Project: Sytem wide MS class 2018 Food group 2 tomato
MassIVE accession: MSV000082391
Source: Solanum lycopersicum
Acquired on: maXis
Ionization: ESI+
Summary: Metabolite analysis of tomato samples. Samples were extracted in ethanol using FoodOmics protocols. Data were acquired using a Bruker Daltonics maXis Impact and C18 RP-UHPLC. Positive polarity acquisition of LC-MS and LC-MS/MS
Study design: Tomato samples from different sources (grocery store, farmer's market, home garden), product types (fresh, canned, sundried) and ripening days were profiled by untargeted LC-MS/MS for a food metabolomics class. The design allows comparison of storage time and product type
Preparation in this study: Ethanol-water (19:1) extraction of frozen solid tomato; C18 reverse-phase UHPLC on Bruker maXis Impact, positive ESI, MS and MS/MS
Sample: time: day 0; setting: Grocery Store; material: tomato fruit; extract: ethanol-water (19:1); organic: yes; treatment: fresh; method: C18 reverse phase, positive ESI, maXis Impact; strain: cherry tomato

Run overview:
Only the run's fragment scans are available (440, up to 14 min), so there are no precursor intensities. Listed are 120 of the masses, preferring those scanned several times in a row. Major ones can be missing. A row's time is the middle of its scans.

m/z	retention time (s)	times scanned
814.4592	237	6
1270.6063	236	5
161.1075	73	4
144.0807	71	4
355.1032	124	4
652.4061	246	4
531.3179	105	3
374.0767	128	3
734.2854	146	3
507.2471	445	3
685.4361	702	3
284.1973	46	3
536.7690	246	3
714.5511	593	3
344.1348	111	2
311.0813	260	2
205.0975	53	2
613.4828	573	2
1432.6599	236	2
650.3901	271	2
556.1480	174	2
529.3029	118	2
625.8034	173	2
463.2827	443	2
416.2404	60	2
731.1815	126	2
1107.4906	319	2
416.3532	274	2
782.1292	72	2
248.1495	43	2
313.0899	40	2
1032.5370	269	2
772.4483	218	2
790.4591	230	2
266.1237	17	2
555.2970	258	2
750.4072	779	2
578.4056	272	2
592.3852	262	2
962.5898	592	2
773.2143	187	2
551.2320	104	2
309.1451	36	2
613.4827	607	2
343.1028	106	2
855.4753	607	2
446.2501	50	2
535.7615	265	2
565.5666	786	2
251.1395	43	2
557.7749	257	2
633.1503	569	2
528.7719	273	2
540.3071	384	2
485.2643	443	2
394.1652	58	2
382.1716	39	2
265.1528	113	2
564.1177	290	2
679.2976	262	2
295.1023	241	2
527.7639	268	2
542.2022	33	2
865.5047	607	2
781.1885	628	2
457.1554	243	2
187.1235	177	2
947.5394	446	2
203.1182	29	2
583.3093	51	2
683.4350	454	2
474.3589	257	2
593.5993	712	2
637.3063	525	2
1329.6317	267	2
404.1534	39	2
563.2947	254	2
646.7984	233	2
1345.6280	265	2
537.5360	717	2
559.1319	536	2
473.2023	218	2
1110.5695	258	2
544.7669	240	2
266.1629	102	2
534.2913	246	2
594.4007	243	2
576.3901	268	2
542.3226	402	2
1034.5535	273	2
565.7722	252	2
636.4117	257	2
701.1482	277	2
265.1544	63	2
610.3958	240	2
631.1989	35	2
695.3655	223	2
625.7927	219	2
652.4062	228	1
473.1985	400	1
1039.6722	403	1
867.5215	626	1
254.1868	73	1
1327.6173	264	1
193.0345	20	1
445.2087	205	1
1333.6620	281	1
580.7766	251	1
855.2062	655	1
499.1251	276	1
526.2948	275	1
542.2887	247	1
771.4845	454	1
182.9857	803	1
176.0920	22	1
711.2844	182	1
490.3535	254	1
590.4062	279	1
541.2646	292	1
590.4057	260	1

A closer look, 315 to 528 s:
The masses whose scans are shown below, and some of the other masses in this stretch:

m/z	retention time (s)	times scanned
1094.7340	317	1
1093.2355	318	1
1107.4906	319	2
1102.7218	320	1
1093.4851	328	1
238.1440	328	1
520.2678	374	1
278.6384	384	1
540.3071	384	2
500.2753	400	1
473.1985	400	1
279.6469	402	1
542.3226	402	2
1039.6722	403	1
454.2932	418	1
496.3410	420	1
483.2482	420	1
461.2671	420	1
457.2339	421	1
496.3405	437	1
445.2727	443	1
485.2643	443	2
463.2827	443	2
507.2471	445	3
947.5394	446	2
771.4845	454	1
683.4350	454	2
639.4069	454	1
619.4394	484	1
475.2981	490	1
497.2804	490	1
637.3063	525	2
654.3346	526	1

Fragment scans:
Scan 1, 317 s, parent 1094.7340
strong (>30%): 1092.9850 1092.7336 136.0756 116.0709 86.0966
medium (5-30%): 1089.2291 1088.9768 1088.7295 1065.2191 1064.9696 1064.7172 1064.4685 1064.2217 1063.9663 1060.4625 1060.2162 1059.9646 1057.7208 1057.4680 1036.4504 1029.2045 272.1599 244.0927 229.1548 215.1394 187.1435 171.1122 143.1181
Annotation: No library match. Formula: undetermined. Small ions: 143.1181 C7H15N2O+, 136.0756 C8H10NO+, 116.0709 C5H10NO2+, 86.0966 C5H12N+.

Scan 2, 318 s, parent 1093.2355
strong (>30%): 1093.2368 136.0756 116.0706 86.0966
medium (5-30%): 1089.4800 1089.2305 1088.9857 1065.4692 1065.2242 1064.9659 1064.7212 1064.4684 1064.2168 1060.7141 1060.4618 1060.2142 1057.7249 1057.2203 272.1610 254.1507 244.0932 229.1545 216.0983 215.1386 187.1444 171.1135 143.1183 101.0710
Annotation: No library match. Formula: undetermined. Small ions: 143.1183 C7H15N2O+, 136.0756 C8H10NO+, 116.0706 C5H10NO2+, 101.0710 C4H9N2O+, 86.0966 C5H12N+.

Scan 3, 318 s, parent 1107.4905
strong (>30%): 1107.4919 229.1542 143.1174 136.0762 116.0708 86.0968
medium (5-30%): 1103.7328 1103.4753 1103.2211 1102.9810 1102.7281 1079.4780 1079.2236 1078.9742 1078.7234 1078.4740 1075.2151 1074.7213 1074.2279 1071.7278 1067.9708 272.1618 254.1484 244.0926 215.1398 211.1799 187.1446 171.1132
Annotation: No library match. Formula: undetermined. Small ions: 171.1132 C8H15N2O2+, 136.0762 C8H10NO+, 116.0708 C5H10NO2+, 86.0968 C5H12N+.

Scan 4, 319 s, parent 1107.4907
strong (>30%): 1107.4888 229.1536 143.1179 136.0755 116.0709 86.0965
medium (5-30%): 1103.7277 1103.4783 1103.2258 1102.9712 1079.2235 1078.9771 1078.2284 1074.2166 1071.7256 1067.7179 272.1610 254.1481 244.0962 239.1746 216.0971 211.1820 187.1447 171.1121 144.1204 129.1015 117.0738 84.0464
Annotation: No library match. Formula: undetermined. Small ions: 143.1179 C7H15N2O+, 136.0755 C8H10NO+, 116.0709 C5H10NO2+, 86.0965 C5H12N+.

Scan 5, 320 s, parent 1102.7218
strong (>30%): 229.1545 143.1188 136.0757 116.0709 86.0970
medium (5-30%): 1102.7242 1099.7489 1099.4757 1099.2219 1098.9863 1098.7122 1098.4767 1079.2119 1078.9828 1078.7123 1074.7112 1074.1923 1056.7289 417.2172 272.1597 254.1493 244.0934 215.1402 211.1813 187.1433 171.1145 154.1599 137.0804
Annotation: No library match. Formula: undetermined. Small ions: 136.0757 C8H10NO+, 116.0709 C5H10NO2+, 86.0970 C5H12N+.

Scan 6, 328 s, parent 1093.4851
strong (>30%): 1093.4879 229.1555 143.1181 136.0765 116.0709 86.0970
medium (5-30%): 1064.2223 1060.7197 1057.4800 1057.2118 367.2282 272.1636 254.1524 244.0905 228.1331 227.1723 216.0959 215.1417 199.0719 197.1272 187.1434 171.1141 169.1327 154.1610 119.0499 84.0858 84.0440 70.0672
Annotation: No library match. Formula: undetermined. Small ions: 143.1181 C7H15N2O+, 116.0709 C5H10NO2+, 84.0440 C4H6NO+.

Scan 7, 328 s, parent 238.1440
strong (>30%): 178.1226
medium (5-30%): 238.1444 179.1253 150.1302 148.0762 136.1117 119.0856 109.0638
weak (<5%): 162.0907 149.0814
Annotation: C13H20NO3+; most likely C13H19NO3 as [M+H]+. No structure assigned. (p = 0.86).
Annotated peaks:
119.0856 C9H11+
136.1117 C9H14N+
148.0762 C9H10NO+ (loss of C4H10O2)
162.0907 C10H12NO+ (loss of C3H8O2)
178.1226 C11H16NO+ (loss of C2H4O2)
238.1444 C13H20NO3+ precursor

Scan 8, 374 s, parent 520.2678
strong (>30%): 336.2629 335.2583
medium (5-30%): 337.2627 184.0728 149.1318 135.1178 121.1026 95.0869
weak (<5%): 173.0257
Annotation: Ion formula probably C24H43NO9P+. (p = 0.88). Likely class: Glycerophospholipids.
Annotated peaks:
135.1178 C10H15+
149.1318 C11H17+
184.0728 C5H15NO4P+
335.2583 C21H35O3+

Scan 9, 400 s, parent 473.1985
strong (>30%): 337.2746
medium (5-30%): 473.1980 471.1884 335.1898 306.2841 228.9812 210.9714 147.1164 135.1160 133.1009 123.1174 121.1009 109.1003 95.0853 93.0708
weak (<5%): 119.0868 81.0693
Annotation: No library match. Formula: undetermined. Small ions: 147.1164 C11H15+, 133.1009 C10H13+, 123.1174 C9H15+, 121.1009 C9H13+, 95.0853 C7H11+.

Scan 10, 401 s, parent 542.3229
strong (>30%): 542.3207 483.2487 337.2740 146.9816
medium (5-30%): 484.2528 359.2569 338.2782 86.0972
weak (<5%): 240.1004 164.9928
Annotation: C26H50NNaO7P+; most likely C26H50NO7P as [M+Na]+. No structure assigned. (p = 1.00). Likely class: Glycerophospholipids.
Annotated peaks:
86.0972 C5H12N+
146.9816 C2H5NaO4P+
164.9928 C2H7NaO5P+
337.2740 C21H37O3+
359.2569 C21H36NaO3+
483.2487 C23H41NaO7P+ (loss of C3H9N)
542.3207 C26H50NNaO7P+ precursor

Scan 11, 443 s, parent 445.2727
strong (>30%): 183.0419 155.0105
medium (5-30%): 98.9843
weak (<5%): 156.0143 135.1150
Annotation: Ion formula probably C23H42O6P+. This ion alone may not settle the call. (p = 0.55).
Annotated peaks:
98.9843 H4O4P+
155.0105 C3H8O5P+
183.0419 C5H12O5P+

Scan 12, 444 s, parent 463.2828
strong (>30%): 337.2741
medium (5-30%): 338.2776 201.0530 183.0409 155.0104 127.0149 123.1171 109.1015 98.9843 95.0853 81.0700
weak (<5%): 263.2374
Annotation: [M+H]+ of C23H43O7P; a weak lead is CCCCCC=CCC=CCCCCCCCC(=O)OCC(O)COP(=O)(O)OCC or something close to it. (p = 0.53). Likely class: Glycerophospholipids.
Annotated peaks:
81.0700 C6H9+
95.0853 C7H11+
98.9843 H4O4P+
109.1015 C8H13+
123.1171 C9H15+
127.0149 C2H8O4P+
155.0104 C3H8O5P+
183.0409 C5H12O5P+
201.0530 C5H14O6P+
263.2374 C18H31O+
337.2741 C21H37O3+
Ranked candidates for C23H43O7P [M+H]+:
CCCCCC=CCC=CCCCCCCCC(=O)OCC(O)COP(=O)(O)OCC, p=0.41
CCCCCC=CCC=CCCCCCCCC(=O)OC(CO)COP(=O)(O)OCC (in silico), p=0.05
not listed, p=0.54

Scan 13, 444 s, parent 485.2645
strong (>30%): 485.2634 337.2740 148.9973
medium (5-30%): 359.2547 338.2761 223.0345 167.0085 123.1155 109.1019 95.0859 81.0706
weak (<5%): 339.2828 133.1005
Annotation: Comes out with scan 12, and the two masses fit one molecule, C23H43O7P, as [M+H]+ there and [M+Na]+ here. [M+Na]+ of C23H43O7P; a weak lead is CCCCCC=CCC=CCCCCCCCC(=O)OCC(O)COP(=O)(O)OCC or something close to it. (p = 0.52). Likely class: Glycerophospholipids.
Annotated peaks:
81.0706 C6H9+
95.0859 C7H11+
109.1019 C8H13+
133.1005 C10H13+
148.9973 C2H7NaO4P+
167.0085 C2H9NaO5P+
223.0345 C5H13NaO6P+
337.2740 C21H37O3+
359.2547 C21H36NaO3+
485.2634 C23H43NaO7P+ precursor
Ranked candidates for C23H43O7P [M+Na]+:
CCCCCC=CCC=CCCCCCCCC(=O)OCC(O)COP(=O)(O)OCC, p=0.35
CCCCCC=CCC=CCCCCCCCC(=O)OCC(O)COP(=O)(OC)OC (in silico), p=0.07
not listed, p=0.58

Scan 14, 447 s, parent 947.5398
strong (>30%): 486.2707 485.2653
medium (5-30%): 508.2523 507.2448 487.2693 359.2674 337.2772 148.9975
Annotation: Appears at about the same time as scan 12, and the two masses fit one molecule, C23H43O7P, as [M+H]+ there and [2M+Na]+ here. That would make the ion C46H86NaO14P2+.
Annotated peaks:
148.9975 C2H7NaO4P+

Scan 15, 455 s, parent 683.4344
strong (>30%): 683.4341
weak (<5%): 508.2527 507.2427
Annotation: Ion formula probably C35H64NaO11+. This ion alone may not settle the call.

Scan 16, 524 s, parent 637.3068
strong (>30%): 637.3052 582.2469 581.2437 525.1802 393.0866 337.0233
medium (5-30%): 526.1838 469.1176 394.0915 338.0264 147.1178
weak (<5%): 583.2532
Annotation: Ion formula probably C33H51O8P2+. (p = 0.58).
Annotated peaks:
147.1178 C11H15+
337.0233 C11H15O8P2+
393.0866 C15H23O8P2+
469.1176 C21H27O8P2+
525.1802 C25H35O8P2+
581.2437 C29H43O8P2+ (loss of C4H8)
637.3052 C33H51O8P2+ precursor
Ranked candidates for C33H50O8P2 [M+H]+:
CC(C)(C)c1ccc(OP2(=O)OCC3(CO2)COP(=O)(Oc2ccc(C(C)(C)C)cc2C(C)(C)C)OC3)c(C(C)(C)C)c1, p=0.47
not listed, p=0.53

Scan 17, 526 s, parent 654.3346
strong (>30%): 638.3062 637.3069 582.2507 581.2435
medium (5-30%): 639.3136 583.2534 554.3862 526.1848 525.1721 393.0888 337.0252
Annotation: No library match. Formula candidates: C29H52NO15+, score 0.67; C42H44N3O4+, score 0.09. If right, neutral C29H48O15, [M+NH4]+. Under C29H52NO15+: peaks explained: 637.3069 C29H49O15+, 581.2435 C25H41O15+, 393.0888 C11H21O15+. Neutral losses: NH3 to 637.3069.

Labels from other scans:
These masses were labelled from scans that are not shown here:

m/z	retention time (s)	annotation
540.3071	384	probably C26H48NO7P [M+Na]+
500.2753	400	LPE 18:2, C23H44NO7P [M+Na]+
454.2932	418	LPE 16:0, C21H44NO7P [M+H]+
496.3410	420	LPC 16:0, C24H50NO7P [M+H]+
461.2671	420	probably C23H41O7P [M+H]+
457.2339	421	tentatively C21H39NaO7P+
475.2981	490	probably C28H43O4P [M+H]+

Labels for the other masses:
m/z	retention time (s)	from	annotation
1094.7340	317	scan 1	unknown
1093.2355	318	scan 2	unknown
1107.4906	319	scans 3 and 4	unknown
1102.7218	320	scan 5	unknown
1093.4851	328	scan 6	unknown
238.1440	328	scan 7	probably C13H19NO3 [M+H]+
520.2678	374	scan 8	tentatively C24H43NO9P+
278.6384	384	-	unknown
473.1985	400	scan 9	unknown
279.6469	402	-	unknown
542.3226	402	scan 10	probably C26H50NO7P [M+Na]+
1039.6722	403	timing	probably [2M+H]+ of the molecule that gives 542.3226 (C26H50NO7P)
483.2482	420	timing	probably [M+Na]+ of the molecule that gives 461.2671 (C23H41O7P)
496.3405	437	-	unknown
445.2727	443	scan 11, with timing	probably [M+H-H2O]+ of the molecule that gives 463.2827 (tentatively CCCCCC=CCC=CCCCCCCCC(=O)OCC(O)COP(=O)(O)OCC or an isomer)
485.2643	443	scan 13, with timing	probably [M+Na]+ of the molecule that gives 463.2827 (tentatively CCCCCC=CCC=CCCCCCCCC(=O)OCC(O)COP(=O)(O)OCC or an isomer)
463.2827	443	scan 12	tentatively CCCCCC=CCC=CCCCCCCCC(=O)OCC(O)COP(=O)(O)OCC or an isomer, C23H43O7P [M+H]+
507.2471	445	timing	probably [M+2Na-H]+ of the molecule that gives 463.2827 (tentatively CCCCCC=CCC=CCCCCCCCC(=O)OCC(O)COP(=O)(O)OCC or an isomer)
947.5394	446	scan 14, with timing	probably [2M+Na]+ of the molecule that gives 463.2827 (tentatively CCCCCC=CCC=CCCCCCCCC(=O)OCC(O)COP(=O)(O)OCC or an isomer)
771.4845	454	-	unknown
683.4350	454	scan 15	tentatively C35H64NaO11+
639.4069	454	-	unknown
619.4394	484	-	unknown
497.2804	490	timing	probably [M+Na]+ of the molecule that gives 475.2981 (C28H43O4P)
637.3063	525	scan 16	tentatively C33H51O8P2+
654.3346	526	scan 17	unknown

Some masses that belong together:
- At 402 s, 2 masses probably come from one molecule, C26H50NO7P: 542.3226 [M+Na]+ and 1039.6722 [2M+H]+.
- At 420 s, 2 masses probably come from one molecule, C23H41O7P: 461.2671 [M+H]+ and 483.2482 [M+Na]+.
- At 443 s, 5 masses probably come from one molecule, tentatively CCCCCC=CCC=CCCCCCCCC(=O)OCC(O)COP(=O)(O)OCC or an isomer (C23H43O7P): 463.2827 [M+H]+, 485.2643 [M+Na]+, 445.2727 [M+H-H2O]+, 507.2471 [M+2Na-H]+ and 947.5394 [2M+Na]+.
- At 490 s, 2 masses probably come from one molecule, C28H43O4P: 475.2981 [M+H]+ and 497.2804 [M+Na]+.